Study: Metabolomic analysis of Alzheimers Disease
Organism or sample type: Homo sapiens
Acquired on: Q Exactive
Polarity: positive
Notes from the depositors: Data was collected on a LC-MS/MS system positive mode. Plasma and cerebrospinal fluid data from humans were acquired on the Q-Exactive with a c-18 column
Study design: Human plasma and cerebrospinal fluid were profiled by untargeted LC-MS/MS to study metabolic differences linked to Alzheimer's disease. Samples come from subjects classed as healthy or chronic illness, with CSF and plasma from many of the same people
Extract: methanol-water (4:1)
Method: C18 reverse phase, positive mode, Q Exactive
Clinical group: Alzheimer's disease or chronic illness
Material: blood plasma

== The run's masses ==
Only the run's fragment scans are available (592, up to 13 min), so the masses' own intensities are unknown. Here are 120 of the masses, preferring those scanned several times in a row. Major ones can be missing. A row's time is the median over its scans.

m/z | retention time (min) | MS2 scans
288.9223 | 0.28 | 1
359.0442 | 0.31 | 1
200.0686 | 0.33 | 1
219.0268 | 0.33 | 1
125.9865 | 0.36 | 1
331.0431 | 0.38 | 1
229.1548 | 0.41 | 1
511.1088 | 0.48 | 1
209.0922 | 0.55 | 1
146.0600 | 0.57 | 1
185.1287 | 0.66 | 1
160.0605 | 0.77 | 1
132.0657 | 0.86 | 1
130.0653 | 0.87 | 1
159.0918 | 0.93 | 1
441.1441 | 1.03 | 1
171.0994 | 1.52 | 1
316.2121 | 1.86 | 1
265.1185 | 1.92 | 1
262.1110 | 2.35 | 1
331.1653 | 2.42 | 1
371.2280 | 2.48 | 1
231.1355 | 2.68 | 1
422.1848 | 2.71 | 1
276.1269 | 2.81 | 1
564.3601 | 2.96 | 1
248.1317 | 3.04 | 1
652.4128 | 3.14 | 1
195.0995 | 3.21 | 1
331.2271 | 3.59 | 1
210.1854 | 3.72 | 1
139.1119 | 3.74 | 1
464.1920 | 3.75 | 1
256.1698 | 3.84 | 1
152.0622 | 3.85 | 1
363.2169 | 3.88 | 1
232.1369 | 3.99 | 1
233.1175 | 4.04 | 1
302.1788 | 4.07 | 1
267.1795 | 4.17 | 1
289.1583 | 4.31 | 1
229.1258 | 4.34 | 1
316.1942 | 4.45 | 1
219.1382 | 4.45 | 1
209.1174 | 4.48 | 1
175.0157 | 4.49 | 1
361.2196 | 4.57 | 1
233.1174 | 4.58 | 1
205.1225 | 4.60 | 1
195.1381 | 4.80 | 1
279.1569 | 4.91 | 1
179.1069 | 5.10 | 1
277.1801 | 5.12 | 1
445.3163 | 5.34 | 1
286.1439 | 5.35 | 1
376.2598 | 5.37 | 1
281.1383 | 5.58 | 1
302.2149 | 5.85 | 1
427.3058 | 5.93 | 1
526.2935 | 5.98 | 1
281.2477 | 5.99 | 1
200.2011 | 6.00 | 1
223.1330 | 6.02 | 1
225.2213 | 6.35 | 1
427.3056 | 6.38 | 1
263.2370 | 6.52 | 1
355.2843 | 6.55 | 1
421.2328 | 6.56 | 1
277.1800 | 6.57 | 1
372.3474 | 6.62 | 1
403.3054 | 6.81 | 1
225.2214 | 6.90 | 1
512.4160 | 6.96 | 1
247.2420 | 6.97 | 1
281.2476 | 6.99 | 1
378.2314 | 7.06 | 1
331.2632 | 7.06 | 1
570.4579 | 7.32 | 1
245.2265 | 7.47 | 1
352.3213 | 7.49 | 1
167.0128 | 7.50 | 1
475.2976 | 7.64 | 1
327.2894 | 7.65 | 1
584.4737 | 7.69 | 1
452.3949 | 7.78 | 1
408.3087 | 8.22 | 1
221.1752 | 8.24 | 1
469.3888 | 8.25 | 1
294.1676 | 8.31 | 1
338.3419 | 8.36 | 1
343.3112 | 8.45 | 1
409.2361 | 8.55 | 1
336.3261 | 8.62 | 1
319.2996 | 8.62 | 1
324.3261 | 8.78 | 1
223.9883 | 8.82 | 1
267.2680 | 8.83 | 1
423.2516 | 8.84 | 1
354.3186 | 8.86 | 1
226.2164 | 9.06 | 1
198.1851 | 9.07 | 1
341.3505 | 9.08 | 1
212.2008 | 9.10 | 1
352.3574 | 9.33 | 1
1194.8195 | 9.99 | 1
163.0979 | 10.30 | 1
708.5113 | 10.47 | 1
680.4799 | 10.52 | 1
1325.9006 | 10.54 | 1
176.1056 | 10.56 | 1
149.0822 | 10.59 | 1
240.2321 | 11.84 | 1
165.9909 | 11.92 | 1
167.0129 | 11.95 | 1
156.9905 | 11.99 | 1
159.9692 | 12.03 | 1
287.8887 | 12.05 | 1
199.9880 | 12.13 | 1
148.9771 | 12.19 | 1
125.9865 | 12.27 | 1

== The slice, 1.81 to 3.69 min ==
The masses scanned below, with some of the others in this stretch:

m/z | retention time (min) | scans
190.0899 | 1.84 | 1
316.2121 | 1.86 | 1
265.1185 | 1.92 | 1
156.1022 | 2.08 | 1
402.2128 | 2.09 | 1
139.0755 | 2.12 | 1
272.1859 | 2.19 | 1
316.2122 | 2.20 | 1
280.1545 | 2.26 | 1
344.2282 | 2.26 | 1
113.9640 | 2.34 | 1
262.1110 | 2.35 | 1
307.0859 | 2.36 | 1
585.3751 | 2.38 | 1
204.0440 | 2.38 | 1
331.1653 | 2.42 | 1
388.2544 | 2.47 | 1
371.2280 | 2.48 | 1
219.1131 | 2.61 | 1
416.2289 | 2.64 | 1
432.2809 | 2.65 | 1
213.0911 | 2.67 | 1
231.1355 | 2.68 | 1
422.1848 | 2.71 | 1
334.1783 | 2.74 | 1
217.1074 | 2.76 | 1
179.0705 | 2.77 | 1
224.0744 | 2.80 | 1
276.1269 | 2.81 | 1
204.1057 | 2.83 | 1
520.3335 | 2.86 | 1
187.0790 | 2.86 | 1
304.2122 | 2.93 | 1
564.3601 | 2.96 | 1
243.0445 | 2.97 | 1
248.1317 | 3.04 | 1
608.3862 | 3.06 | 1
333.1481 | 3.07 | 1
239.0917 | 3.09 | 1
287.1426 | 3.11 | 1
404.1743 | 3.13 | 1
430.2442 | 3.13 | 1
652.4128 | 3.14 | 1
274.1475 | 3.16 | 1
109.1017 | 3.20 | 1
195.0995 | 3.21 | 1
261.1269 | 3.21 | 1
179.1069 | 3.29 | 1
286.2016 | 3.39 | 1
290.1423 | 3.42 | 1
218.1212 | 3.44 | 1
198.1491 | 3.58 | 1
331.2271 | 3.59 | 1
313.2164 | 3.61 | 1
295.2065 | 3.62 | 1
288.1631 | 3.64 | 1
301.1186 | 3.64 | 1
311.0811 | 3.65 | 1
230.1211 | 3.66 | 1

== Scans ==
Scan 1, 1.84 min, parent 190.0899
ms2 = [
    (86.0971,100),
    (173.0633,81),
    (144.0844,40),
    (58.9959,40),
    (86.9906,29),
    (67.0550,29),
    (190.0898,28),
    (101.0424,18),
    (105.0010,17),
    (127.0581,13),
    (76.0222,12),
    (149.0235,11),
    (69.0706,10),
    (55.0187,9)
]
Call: C8H16NO2S+; most likely C8H15NO2S as [M+H]+. No structure assigned. Confidence 1.00. Likely class: Carboxylic acids and derivatives.
Possible structures for C8H15NO2S [M+H]+ (probability): 2-(2-methylpropyl)-1,3-thiazolidine-4-carboxylic acid, CC(C)CC1NC(C(=O)O)CS1 0.35 | 2-butyl-1,3-thiazolidine-4-carboxylic acid, CCCCC1NC(C(=O)O)CS1 0.17 | 2-butan-2-yl-1,3-thiazolidine-4-carboxylic acid, CCC(C)C1NC(C(=O)O)CS1 0.03 | other 0.45
Annotated peaks: 190.0898 = C8H16NO2S+ precursor | 173.0633 = C8H13O2S+ (NH3 lost) | 144.0844 = C7H14NS+ (CH2O2 lost) | 127.0581 = C7H11S+ (CH5NO2 lost) | 105.0010 = C3H5O2S+ (C5H11N lost) | 101.0424 = C5H9S+ (C3H7NO2 lost) | 86.9906 = C3H3OS+ | 86.0971 = C5H12N+ | 76.0222 = C2H6NS+ | 69.0706 = C5H9+ | 67.0550 = C5H7+ | 58.9959 = C2H3S+ | 55.0187 = C3H3O+

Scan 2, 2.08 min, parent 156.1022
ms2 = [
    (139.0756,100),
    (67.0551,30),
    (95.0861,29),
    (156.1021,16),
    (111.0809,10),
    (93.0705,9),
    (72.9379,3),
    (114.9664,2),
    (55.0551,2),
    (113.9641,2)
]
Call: The ion is C8H14NO2+. Confidence 0.99.
Annotated peaks: 156.1021 = C8H14NO2+ precursor | 139.0756 = C8H11O2+ (NH3 lost) | 111.0809 = C7H11O+ (CH3NO lost) | 95.0861 = C7H11+ (CH3NO2 lost) | 93.0705 = C7H9+ (CH5NO2 lost) | 67.0551 = C5H7+ (C3H7NO2 lost)

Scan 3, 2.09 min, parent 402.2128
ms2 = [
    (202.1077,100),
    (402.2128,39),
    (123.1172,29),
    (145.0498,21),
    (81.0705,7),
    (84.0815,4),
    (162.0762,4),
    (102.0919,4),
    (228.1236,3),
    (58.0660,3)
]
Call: The ion is C19H32NO8+. Confidence 0.98. Likely class: Carboxylic acids and derivatives.
Annotated peaks: 402.2128 = C19H32NO8+ precursor | 202.1077 = C9H16NO4+ | 145.0498 = C6H9O4+ | 123.1172 = C9H15+ | 84.0815 = C5H10N+ | 81.0705 = C6H9+

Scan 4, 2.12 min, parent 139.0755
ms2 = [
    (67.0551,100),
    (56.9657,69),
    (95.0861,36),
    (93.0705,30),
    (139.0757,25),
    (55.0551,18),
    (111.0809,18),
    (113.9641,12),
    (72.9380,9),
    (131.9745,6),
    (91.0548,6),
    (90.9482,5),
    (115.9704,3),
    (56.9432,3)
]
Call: The ion is C8H11O2+. Confidence 0.99.
Annotated peaks: 139.0757 = C8H11O2+ precursor | 111.0809 = C7H11O+ (CO lost) | 95.0861 = C7H11+ (CO2 lost) | 93.0705 = C7H9+ (CH2O2 lost) | 91.0548 = C7H7+ (CH4O2 lost) | 67.0551 = C5H7+ (C3H4O2 lost) | 55.0551 = C4H7+ (C4H4O2 lost)

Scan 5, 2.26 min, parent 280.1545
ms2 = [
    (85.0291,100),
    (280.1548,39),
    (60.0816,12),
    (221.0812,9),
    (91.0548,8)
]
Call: Level 2: Phenylacetyl-carnitine | C15H22NO4 | [M]+ | C[N+](C)(C)CC(CC(=O)O)OC(=O)Cc1ccccc1.
Annotated peaks: 280.1548 = C15H22NO4+ precursor | 221.0812 = C12H13O4+ (*CC(CC(=O)O)OC(=O)Cc1ccccc1) | 91.0548 = C7H7+ benzyl/tropylium | 85.0291 = C4H5O2+ acylcarnitine marker | 60.0816 = C3H10N+ protonated trimethylamine

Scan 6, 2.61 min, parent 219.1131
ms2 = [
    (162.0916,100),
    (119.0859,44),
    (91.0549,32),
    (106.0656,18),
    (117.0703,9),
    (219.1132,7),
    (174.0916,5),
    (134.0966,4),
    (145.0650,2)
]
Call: The ion is C12H15N2O2+. Confidence 0.94.
Possible structures for C12H14N2O2 [M+H]+ (probability): Primidone, CCC1(c2ccccc2)C(O)=NCN=C1O 0.26 | other 0.74
Annotated peaks: 219.1132 = C12H15N2O2+ precursor | 174.0916 = C11H12NO+ (CH3NO lost) | 162.0916 = C10H12NO+ (C2H3NO lost) | 119.0859 = C9H11+ | 117.0703 = C9H9+ | 106.0656 = C7H8N+ | 91.0549 = C7H7+

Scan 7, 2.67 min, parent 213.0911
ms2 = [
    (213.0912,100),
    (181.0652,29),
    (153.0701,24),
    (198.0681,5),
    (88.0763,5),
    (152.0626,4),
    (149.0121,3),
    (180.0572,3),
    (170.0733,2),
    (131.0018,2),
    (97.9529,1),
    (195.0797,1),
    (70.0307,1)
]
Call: The ion is C14H13O2+. Confidence 1.00.
Annotated peaks: 213.0912 = C14H13O2+ precursor | 198.0681 = C13H10O2+• | 181.0652 = C13H9O+ (CH4O lost) | 153.0701 = C12H9+ (C2H4O2 lost) | 152.0626 = C12H8+•

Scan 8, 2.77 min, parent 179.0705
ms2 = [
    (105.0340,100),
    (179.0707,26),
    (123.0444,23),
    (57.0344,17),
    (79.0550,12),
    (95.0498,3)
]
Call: The ion is C10H11O3+. Confidence 1.00. Likely class: Benzene and substituted derivatives.
Annotated peaks: 179.0707 = C10H11O3+ precursor | 123.0444 = C7H7O2+ (C3H4O lost) | 105.0340 = C7H5O+ (C3H6O2 lost) | 79.0550 = C6H7+ | 57.0344 = C3H5O+

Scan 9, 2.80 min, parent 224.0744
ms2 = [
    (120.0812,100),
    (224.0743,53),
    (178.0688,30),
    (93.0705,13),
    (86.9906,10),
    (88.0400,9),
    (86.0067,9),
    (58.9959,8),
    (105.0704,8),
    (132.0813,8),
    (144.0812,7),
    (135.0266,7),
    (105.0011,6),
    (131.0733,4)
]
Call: C11H14NO2S+; most likely C11H13NO2S as [M+H]+. No structure assigned. Confidence 0.99. Likely class: Carboxylic acids and derivatives.
Possible structures for C11H13NO2S [M+H]+ (probability): 2-(4-methylphenyl)-1,3-thiazolidine-4-carboxylic acid, Cc1ccc(C2NC(C(=O)O)CS2)cc1 0.40 | 2-(2-methylphenyl)-1,3-thiazolidine-4-carboxylic acid, Cc1ccccc1C1NC(C(=O)O)CS1 0.05 | 2-(3-methylphenyl)-1,3-thiazolidine-4-carboxylic acid, Cc1cccc(C2NC(C(=O)O)CS2)c1 0.05 | other 0.50
Annotated peaks: 224.0743 = C11H14NO2S+ precursor | 178.0688 = C10H12NS+ (CH2O2 lost) | 144.0812 = C10H10N+ (CH4O2S lost) | 135.0266 = C8H7S+ (C3H7NO2 lost) | 132.0813 = C9H10N+ (C2H4O2S lost) | 120.0812 = C8H10N+ | 105.0704 = C8H9+ | 105.0011 = C3H5O2S+ | 93.0705 = C7H9+ | 88.0400 = C3H6NO2+ | 86.9906 = C3H3OS+ | 86.0067 = C3H4NS+ | 58.9959 = C2H3S+

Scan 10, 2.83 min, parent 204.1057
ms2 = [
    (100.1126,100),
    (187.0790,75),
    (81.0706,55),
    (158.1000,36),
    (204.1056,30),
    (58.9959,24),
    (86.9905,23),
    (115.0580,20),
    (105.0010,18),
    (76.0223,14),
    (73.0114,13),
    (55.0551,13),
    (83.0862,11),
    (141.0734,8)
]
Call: The ion is C9H18NO2S+. Confidence 1.00. Likely class: Carboxylic acids and derivatives.
Annotated peaks: 204.1056 = C9H18NO2S+ precursor | 187.0790 = C9H15O2S+ (NH3 lost) | 158.1000 = C8H16NS+ (CH2O2 lost) | 141.0734 = C8H13S+ (CH5NO2 lost) | 115.0580 = C6H11S+ (C3H7NO2 lost) | 105.0010 = C3H5O2S+ (C6H13N lost) | 100.1126 = C6H14N+ | 86.9905 = C3H3OS+ | 83.0862 = C6H11+ | 81.0706 = C6H9+ | 76.0223 = C2H6NS+ | 73.0114 = C3H5S+ | 58.9959 = C2H3S+ | 55.0551 = C4H7+

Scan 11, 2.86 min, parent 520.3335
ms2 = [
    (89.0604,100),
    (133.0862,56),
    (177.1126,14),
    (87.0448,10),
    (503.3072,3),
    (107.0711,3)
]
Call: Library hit: undecaethylene glycol; C22H46O12; [M+NH4]+; OCCOCCOCCOCCOCCOCCOCCOCCOCCOCCOCCO. Stereochemistry is not determined.
Annotated peaks: 503.3072 = C22H47O12+ (NH3 lost) | 177.1126 = C8H17O4+ (*CCOCCOCCOCCO) | 133.0862 = C6H13O3+ (*CCOCCOCCO) | 89.0604 = C4H9O2+ (*CCOCCO) | 87.0448 = C4H7O2+

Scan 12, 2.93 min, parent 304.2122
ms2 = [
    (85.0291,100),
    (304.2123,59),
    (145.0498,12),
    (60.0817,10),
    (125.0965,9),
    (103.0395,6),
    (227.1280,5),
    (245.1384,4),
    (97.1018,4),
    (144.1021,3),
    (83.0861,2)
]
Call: CAR 8:0;O, C15H29NO5, [M+H]+; acylcarnitine by its class-specific fragments.
Annotated peaks: 304.2123 = C15H30NO5+ precursor | 245.1384 = C12H21O5+ (C3H9N lost) | 227.1280 = C12H19O4+ | 145.0498 = C6H9O4+ | 125.0965 = C8H13O+ | 103.0395 = C4H7O3+ | 97.1018 = C7H13+ | 85.0291 = C4H5O2+ | 60.0817 = C3H10N+

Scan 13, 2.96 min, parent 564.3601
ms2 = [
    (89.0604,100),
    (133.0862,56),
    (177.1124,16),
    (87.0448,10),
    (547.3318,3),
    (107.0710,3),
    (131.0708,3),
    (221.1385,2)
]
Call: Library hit: dodecaethylene glycol; C24H50O13; [M+NH4]+; OCCOCCOCCOCCOCCOCCOCCOCCOCCOCCOCCOCCO.
Annotated peaks: 221.1385 = C10H21O5+ (*CCOCCOCCOCCOCCO) | 177.1124 = C8H17O4+ (*CCOCCOCCOCCO) | 133.0862 = C6H13O3+ (*CCOCCOCCO) | 131.0708 = C6H11O3+ | 89.0604 = C4H9O2+ (*CCOCCO) | 87.0448 = C4H7O2+

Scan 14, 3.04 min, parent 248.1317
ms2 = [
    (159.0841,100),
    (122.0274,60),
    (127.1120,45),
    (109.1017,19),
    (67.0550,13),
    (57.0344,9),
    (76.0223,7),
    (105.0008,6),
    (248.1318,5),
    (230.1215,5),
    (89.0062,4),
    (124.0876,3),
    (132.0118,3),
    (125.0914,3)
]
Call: C11H22NO3S+; most likely C11H21NO3S as [M+H]+. No structure assigned. Confidence 0.99.
Possible structures for C11H21NO3S [M+H]+ (probability): CCCCCC(=O)CCSCC(N)C(=O)O (in silico) 0.16 | other 0.84
Annotated peaks: 248.1318 = C11H22NO3S+ precursor | 230.1215 = C11H20NO2S+ (H2O lost) | 159.0841 = C8H15OS+ (C3H7NO2 lost) | 127.1120 = C8H15O+ | 122.0274 = C3H8NO2S+ | 109.1017 = C8H13+ | 105.0008 = C3H5O2S+ | 76.0223 = C2H6NS+ | 67.0550 = C5H7+ | 57.0344 = C3H5O+

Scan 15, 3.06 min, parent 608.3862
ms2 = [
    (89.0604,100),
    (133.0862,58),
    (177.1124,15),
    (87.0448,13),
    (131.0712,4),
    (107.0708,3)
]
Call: [M+NH4]+ of C26H54O14. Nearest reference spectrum HO-PEG13-OH, OCCOCCOCCOCCOCCOCCOCCOCCOCCOCCOCCOCCOCCO; the fit is partial, so an isomer is as likely.
Annotated peaks: 177.1124 = C8H17O4+ | 133.0862 = C6H13O3+ | 89.0604 = C4H9O2+ | 87.0448 = C4H7O2+

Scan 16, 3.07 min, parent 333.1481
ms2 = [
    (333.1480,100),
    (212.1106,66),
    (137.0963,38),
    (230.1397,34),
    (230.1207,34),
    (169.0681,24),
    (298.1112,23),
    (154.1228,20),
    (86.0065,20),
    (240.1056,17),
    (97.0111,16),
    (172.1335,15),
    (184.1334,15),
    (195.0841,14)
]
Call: C14H25N2O5S+; most likely C14H24N2O5S as [M+H]+. No structure assigned. Confidence 0.90. Likely class: Carboxylic acids and derivatives.
Possible structures for C14H24N2O5S [M+H]+ (probability): O=C(O)CCCCCCCC1NC(C(=O)NCC(=O)O)CS1 (in silico) 0.17 | other 0.83
Annotated peaks: 333.1480 = C14H25N2O5S+ precursor | 298.1112 = C14H20NO4S+ (H2O + NH3 lost) | 240.1056 = C12H18NO2S+ (C2H7NO3 lost) | 230.1397 = C11H20NO4+ | 212.1106 = C11H18NOS+ | 195.0841 = C11H15OS+ | 184.1334 = C10H18NO2+ | 172.1335 = C9H18NO2+ | 169.0681 = C9H13OS+ | 154.1228 = C9H16NO+ | 137.0963 = C9H13O+ | 97.0111 = C5H5S+ | 86.0065 = C3H4NS+

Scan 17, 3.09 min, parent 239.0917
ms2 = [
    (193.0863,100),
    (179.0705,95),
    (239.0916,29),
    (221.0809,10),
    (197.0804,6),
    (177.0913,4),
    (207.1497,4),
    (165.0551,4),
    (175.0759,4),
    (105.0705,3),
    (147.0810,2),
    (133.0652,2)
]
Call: C12H15O5+; most likely C12H14O5 as [M+H]+. No structure assigned. Confidence 0.80.
Possible structures for C12H14O5 [M+H]+ (probability): 3-carboxy-4-methyl-5-propylene-2-furanpropanoic acid, CC=Cc1oc(CCC(=O)O)c(C(=O)O)c1C 0.33 | 3,4-dimethyl-5-carboxyethyl-2-furanacrylic acid, Cc1c(C=CC(=O)O)oc(CCC(=O)O)c1C 0.05 | other 0.62
Annotated peaks: 239.0916 = C12H15O5+ precursor | 221.0809 = C12H13O4+ (H2O lost) | 193.0863 = C11H13O3+ (CH2O2 lost) | 179.0705 = C10H11O3+ (C2H4O2 lost) | 177.0913 = C11H13O2+ (CH2O3 lost)

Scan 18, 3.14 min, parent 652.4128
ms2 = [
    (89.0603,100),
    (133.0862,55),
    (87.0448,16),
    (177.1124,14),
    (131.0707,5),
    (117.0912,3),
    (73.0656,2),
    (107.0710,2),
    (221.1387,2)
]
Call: C28H58O15, [M+NH4]+: HO-PEG14-OH or an isomer (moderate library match). OCCOCCOCCOCCOCCOCCOCCOCCOCCOCCOCCOCCOCCOCCO.
Annotated peaks: 221.1387 = C10H21O5+ | 177.1124 = C8H17O4+ | 133.0862 = C6H13O3+ | 131.0707 = C6H11O3+ | 117.0912 = C6H13O2+ | 89.0603 = C4H9O2+ | 87.0448 = C4H7O2+ | 73.0656 = C4H9O+

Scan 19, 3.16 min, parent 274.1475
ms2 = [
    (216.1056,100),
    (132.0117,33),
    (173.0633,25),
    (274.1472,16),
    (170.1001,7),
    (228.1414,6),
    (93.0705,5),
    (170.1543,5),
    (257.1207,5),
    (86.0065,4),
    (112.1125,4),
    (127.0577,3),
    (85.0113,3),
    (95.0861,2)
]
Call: C13H24NO3S+; most likely C13H23NO3S as [M+H]+. No structure assigned. Confidence 0.93.
Annotated peaks: 274.1472 = C13H24NO3S+ precursor | 257.1207 = C13H21O3S+ (NH3 lost) | 216.1056 = C10H18NO2S+ (C3H6O lost) | 173.0633 = C8H13O2S+ | 170.1543 = C10H20NO+ | 170.1001 = C9H16NS+ | 132.0117 = C4H6NO2S+ | 112.1125 = C7H14N+ | 93.0705 = C7H9+ | 86.0065 = C3H4NS+

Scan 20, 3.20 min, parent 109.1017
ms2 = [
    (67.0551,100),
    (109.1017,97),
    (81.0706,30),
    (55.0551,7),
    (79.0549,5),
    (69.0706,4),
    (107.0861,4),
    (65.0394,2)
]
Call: The ion is C8H13+. Confidence 1.00.
Annotated peaks: 109.1017 = C8H13+ precursor | 81.0706 = C6H9+ (C2H4 lost) | 79.0549 = C6H7+ (C2H6 lost) | 69.0706 = C5H9+ (C3H4 lost) | 67.0551 = C5H7+ (C3H6 lost) | 55.0551 = C4H7+ (C4H6 lost)

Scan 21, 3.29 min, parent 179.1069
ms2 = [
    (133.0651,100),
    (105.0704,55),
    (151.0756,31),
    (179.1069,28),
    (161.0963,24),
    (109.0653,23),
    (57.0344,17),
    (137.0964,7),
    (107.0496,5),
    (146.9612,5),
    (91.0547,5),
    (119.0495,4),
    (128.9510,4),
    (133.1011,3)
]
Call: C11H15O2+; most likely C11H14O2 as [M+H]+. No structure assigned. Confidence 0.98.
Annotated peaks: 179.1069 = C11H15O2+ precursor | 161.0963 = C11H13O+ (H2O lost) | 151.0756 = C9H11O2+ (C2H4 lost) | 137.0964 = C9H13O+ (C2H2O lost) | 133.0651 = C9H9O+ (C2H6O lost) | 119.0495 = C8H7O+ (C3H8O lost) | 109.0653 = C7H9O+ (C4H6O lost) | 107.0496 = C7H7O+ (C4H8O lost) | 105.0704 = C8H9+ (C3H6O2 lost) | 91.0547 = C7H7+ (C4H8O2 lost) | 57.0344 = C3H5O+

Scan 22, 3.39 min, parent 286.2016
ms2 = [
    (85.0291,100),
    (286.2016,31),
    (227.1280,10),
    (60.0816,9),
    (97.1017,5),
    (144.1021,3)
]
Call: The ion is C15H28NO4+. Confidence 1.00. Likely class: Fatty Acyls.
Annotated peaks: 286.2016 = C15H28NO4+ precursor | 227.1280 = C12H19O4+ (C3H9N lost) | 97.1017 = C7H13+ | 85.0291 = C4H5O2+ | 60.0816 = C3H10N+

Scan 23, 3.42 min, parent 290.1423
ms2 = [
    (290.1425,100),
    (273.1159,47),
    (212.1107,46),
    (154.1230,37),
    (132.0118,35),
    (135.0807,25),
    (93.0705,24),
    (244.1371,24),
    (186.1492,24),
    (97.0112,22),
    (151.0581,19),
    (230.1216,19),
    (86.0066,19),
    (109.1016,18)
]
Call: C13H24NO4S+; most likely C13H23NO4S as [M+H]+. No structure assigned. Confidence 0.99. Likely class: Carboxylic acids and derivatives.
Possible structures for C13H23NO4S [M+H]+ (probability): COC(=O)CCCCCCCC1NC(C(=O)O)CS1 (in silico) 0.19 | other 0.81
Annotated peaks: 290.1425 = C13H24NO4S+ precursor | 273.1159 = C13H21O4S+ (NH3 lost) | 244.1371 = C12H22NO2S+ (CH2O2 lost) | 230.1216 = C11H20NO2S+ (C2H4O2 lost) | 212.1107 = C11H18NOS+ (C2H6O3 lost) | 186.1492 = C10H20NO2+ | 154.1230 = C9H16NO+ | 151.0581 = C9H11S+ | 135.0807 = C9H11O+ | 132.0118 = C4H6NO2S+ | 109.1016 = C8H13+ | 97.0112 = C5H5S+ | 93.0705 = C7H9+ | 86.0066 = C3H4NS+

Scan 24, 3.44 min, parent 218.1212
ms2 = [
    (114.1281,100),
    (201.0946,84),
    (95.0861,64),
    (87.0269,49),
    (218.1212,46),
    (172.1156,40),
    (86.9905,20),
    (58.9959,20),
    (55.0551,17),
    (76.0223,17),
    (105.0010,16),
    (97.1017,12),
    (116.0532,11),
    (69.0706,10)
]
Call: C10H20NO2S+; most likely C10H19NO2S as [M+H]+. No structure assigned. Confidence 1.00. Likely class: Carboxylic acids and derivatives.
Possible structures for C10H19NO2S [M+H]+ (probability): 2-hexyl-1,3-thiazolidine-4-carboxylic acid, CCCCCCC1NC(C(=O)O)CS1 0.38 | other 0.62
Annotated peaks: 218.1212 = C10H20NO2S+ precursor | 201.0946 = C10H17O2S+ (NH3 lost) | 172.1156 = C9H18NS+ (CH2O2 lost) | 116.0532 = C5H10NS+ | 114.1281 = C7H16N+ | 105.0010 = C3H5O2S+ | 97.1017 = C7H13+ | 95.0861 = C7H11+ | 87.0269 = C4H7S+ | 86.9905 = C3H3OS+ | 76.0223 = C2H6NS+ | 69.0706 = C5H9+ | 58.9959 = C2H3S+ | 55.0551 = C4H7+

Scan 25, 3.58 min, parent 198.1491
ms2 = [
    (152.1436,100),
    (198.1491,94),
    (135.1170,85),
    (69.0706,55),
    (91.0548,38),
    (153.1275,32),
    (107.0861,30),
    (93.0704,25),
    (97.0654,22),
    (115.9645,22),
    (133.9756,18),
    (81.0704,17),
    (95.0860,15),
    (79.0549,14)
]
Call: The ion is C11H20NO2+. Confidence 1.00.
Possible structures (probability): azacyclododecane-2,12-dione, O=C1CCCCCCCCCC(=O)N1 as [M+H]+ 0.09 | 11-amino-11-oxoundecanoic acid, NC(=O)CCCCCCCCCC(=O)O as [M+H-H2O]+ (in silico) 0.03 | other 0.88
Annotated peaks: 198.1491 = C11H20NO2+ precursor | 153.1275 = C10H17O+ (CH3NO lost) | 152.1436 = C10H18N+ (CH2O2 lost) | 135.1170 = C10H15+ (CH5NO2 lost) | 107.0861 = C8H11+ (C3H9NO2 lost) | 97.0654 = C6H9O+ | 95.0860 = C7H11+ | 93.0704 = C7H9+ | 91.0548 = C7H7+ | 81.0704 = C6H9+ | 79.0549 = C6H7+ | 69.0706 = C5H9+

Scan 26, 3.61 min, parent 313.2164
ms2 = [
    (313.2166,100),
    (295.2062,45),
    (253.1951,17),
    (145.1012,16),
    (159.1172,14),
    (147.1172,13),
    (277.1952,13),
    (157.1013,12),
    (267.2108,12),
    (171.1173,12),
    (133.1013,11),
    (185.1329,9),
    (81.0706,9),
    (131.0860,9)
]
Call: Tentatively 17alpha,21-Dihydroxypregnenolone, CC12CCC(O)CC1=CCC1C2CCC2(C)C1CCC2(O)C(=O)CO (C21H32O4, [M+H-2H2O]+). Confidence 0.53.
Possible structures for C21H32O4 [M+H-2H2O]+ (probability): 17alpha,21-Dihydroxypregnenolone, CC12CCC(O)CC1=CCC1C2CCC2(C)C1CCC2(O)C(=O)CO 0.53 | CC12CC=CCC1CCC1C2C(O)CC2(C)C1CCC2(O)C(=O)CO 0.19 | CC12CCC(O)CC1CCC1C2CCC2(C)C1CC1OC12C(=O)CO 0.08 | other 0.20
Annotated peaks: 313.2166 = C21H29O2+ precursor | 295.2062 = C21H27O+ (H2O lost) | 185.1329 = C14H17+ | 171.1173 = C13H15+ | 159.1172 = C12H15+ | 157.1013 = C12H13+ | 147.1172 = C11H15+ | 145.1012 = C11H13+ | 133.1013 = C10H13+ | 131.0860 = C10H11+ | 81.0706 = C6H9+

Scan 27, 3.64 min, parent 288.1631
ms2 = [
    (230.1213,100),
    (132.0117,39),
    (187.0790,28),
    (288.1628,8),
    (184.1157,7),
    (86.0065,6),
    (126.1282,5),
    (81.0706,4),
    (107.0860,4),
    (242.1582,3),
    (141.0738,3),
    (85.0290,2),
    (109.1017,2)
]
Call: C14H26NO3S+; most likely C14H25NO3S as [M+H]+. No structure assigned. Confidence 0.97. Likely class: Carboxylic acids and derivatives.
Annotated peaks: 288.1628 = C14H26NO3S+ precursor | 230.1213 = C11H20NO2S+ (C3H6O lost) | 187.0790 = C9H15O2S+ | 184.1157 = C10H18NS+ | 132.0117 = C4H6NO2S+ | 126.1282 = C8H16N+ | 86.0065 = C3H4NS+ | 81.0706 = C6H9+

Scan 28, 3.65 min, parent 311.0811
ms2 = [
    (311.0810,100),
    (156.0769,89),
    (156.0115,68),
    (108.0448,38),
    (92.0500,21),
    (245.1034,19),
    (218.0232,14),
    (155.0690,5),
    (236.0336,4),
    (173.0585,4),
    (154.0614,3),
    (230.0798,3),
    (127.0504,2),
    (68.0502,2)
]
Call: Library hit: Sulfadimethoxine; C12H14N4O4S; [M+H]+; COc1cc(NS(=O)(=O)c2ccc(N)cc2)nc(OC)n1. Alternative with the same formula: Sulfadoxine (COc1ncnc(NS(=O)(=O)c2ccc(N)cc2)c1OC). Compound class: Benzenoids / Benzene and substituted derivatives.
Annotated peaks: 311.0810 = C12H15N4O4S+ precursor | 245.1034 = C12H13N4O2+ (H2O2S lost) | 218.0232 = C6H8N3O4S+ (C6H7N lost) | 156.0769 = C6H10N3O2+ | 156.0115 = C6H6NO2S+ | 154.0614 = C6H8N3O2+ | 127.0504 = C5H7N2O2+ | 108.0448 = C6H6NO+ | 92.0500 = C6H6N+

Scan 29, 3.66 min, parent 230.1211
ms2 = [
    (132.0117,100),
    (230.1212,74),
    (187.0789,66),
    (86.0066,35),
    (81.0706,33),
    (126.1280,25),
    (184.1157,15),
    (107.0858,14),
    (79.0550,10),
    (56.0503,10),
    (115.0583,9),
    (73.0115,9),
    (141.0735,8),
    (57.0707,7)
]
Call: The ion is C11H20NO2S+. Confidence 0.97.
Annotated peaks: 230.1212 = C11H20NO2S+ precursor | 187.0789 = C9H15O2S+ (C2H5N lost) | 184.1157 = C10H18NS+ (CH2O2 lost) | 141.0735 = C8H13S+ (C3H7NO2 lost) | 132.0117 = C4H6NO2S+ (C7H14 lost) | 126.1280 = C8H16N+ | 115.0583 = C6H11S+ | 107.0858 = C8H11+ | 86.0066 = C3H4NS+ | 81.0706 = C6H9+ | 79.0550 = C6H7+ | 73.0115 = C3H5S+ | 57.0707 = C4H9+ | 56.0503 = C3H6N+

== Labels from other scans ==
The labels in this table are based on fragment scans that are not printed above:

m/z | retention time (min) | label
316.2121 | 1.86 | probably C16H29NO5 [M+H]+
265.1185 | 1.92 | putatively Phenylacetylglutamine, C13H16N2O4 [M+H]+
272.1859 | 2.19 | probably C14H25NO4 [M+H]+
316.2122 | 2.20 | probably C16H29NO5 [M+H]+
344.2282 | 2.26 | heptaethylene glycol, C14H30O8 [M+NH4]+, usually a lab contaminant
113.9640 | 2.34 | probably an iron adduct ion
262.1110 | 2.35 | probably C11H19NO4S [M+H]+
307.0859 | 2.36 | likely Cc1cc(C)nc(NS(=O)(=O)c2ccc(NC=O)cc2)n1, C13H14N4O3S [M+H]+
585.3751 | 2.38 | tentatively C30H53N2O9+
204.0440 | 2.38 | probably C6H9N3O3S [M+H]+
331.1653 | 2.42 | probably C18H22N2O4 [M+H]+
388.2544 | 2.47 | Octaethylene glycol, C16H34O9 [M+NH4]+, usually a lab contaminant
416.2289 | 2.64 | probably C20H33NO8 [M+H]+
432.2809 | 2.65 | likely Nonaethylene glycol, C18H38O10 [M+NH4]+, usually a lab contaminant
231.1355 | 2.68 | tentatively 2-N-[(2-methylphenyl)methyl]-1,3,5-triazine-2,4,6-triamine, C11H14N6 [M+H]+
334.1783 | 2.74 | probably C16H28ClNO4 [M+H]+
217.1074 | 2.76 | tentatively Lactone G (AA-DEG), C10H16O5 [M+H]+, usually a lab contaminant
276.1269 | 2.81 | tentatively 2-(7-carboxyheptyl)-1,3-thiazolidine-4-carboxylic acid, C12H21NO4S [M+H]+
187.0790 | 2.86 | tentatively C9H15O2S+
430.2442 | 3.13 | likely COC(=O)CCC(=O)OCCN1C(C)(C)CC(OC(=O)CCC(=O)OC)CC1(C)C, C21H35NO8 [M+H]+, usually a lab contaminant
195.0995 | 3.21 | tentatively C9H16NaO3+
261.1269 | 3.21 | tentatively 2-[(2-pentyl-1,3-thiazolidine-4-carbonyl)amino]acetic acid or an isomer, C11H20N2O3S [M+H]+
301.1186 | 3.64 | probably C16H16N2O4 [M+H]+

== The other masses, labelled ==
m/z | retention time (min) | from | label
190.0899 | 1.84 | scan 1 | probably C8H15NO2S [M+H]+
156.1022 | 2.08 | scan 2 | C8H14NO2+
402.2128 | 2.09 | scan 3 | C19H32NO8+
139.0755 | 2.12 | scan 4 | C8H11O2+
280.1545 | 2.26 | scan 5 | putatively Phenylacetyl-carnitine, C15H22NO4 [M]+
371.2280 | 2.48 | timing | probably [M+H]+ of the molecule that gives 388.2544 (Octaethylene glycol), usually a lab contaminant
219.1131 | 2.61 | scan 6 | C12H15N2O2+
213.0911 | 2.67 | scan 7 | C14H13O2+
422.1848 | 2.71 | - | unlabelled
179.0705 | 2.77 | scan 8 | C10H11O3+
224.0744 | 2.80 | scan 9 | probably C11H13NO2S [M+H]+
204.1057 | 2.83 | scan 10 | C9H18NO2S+
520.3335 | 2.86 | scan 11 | putatively undecaethylene glycol, C22H46O12 [M+NH4]+, usually a lab contaminant
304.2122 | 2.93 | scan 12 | CAR 8:0;O, C15H29NO5 [M+H]+
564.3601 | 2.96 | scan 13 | putatively dodecaethylene glycol, C24H50O13 [M+NH4]+, usually a lab contaminant
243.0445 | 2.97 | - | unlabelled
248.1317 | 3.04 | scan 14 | probably C11H21NO3S [M+H]+
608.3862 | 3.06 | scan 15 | tentatively HO-PEG13-OH or an isomer, C26H54O14 [M+NH4]+, usually a lab contaminant
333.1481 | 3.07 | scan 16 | probably C14H24N2O5S [M+H]+
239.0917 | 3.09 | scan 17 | probably C12H14O5 [M+H]+
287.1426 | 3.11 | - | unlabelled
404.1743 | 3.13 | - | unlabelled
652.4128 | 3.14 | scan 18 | tentatively HO-PEG14-OH or an isomer, C28H58O15 [M+NH4]+, usually a lab contaminant
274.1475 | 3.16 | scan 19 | probably C13H23NO3S [M+H]+
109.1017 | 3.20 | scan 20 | C8H13+
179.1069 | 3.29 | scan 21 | probably C11H14O2 [M+H]+
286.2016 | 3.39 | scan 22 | C15H28NO4+
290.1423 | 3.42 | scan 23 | probably C13H23NO4S [M+H]+
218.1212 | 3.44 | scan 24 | probably C10H19NO2S [M+H]+
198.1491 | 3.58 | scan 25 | C11H20NO2+
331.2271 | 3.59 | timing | probably [M+H-H2O]+ of the molecule that gives 313.2164 (tentatively 17alpha,21-Dihydroxypregnenolone)
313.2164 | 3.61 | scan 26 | tentatively 17alpha,21-Dihydroxypregnenolone, C21H32O4 [M+H-2H2O]+
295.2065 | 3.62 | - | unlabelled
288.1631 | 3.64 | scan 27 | probably C14H25NO3S [M+H]+
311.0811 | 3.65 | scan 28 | putatively Sulfadimethoxine or an isomer, C12H14N4O4S [M+H]+, often an added standard
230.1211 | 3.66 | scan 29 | C11H20NO2S+

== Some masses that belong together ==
- At 2.47 min, 2 masses probably come from one molecule, Octaethylene glycol (C16H34O9), usually a lab contaminant: 388.2544 [M+NH4]+ and 371.2280 [M+H]+.
- At 3.61 min, 2 masses probably come from one molecule, tentatively 17alpha,21-Dihydroxypregnenolone (C21H32O4): 313.2164 [M+H-2H2O]+ and 331.2271 [M+H-H2O]+.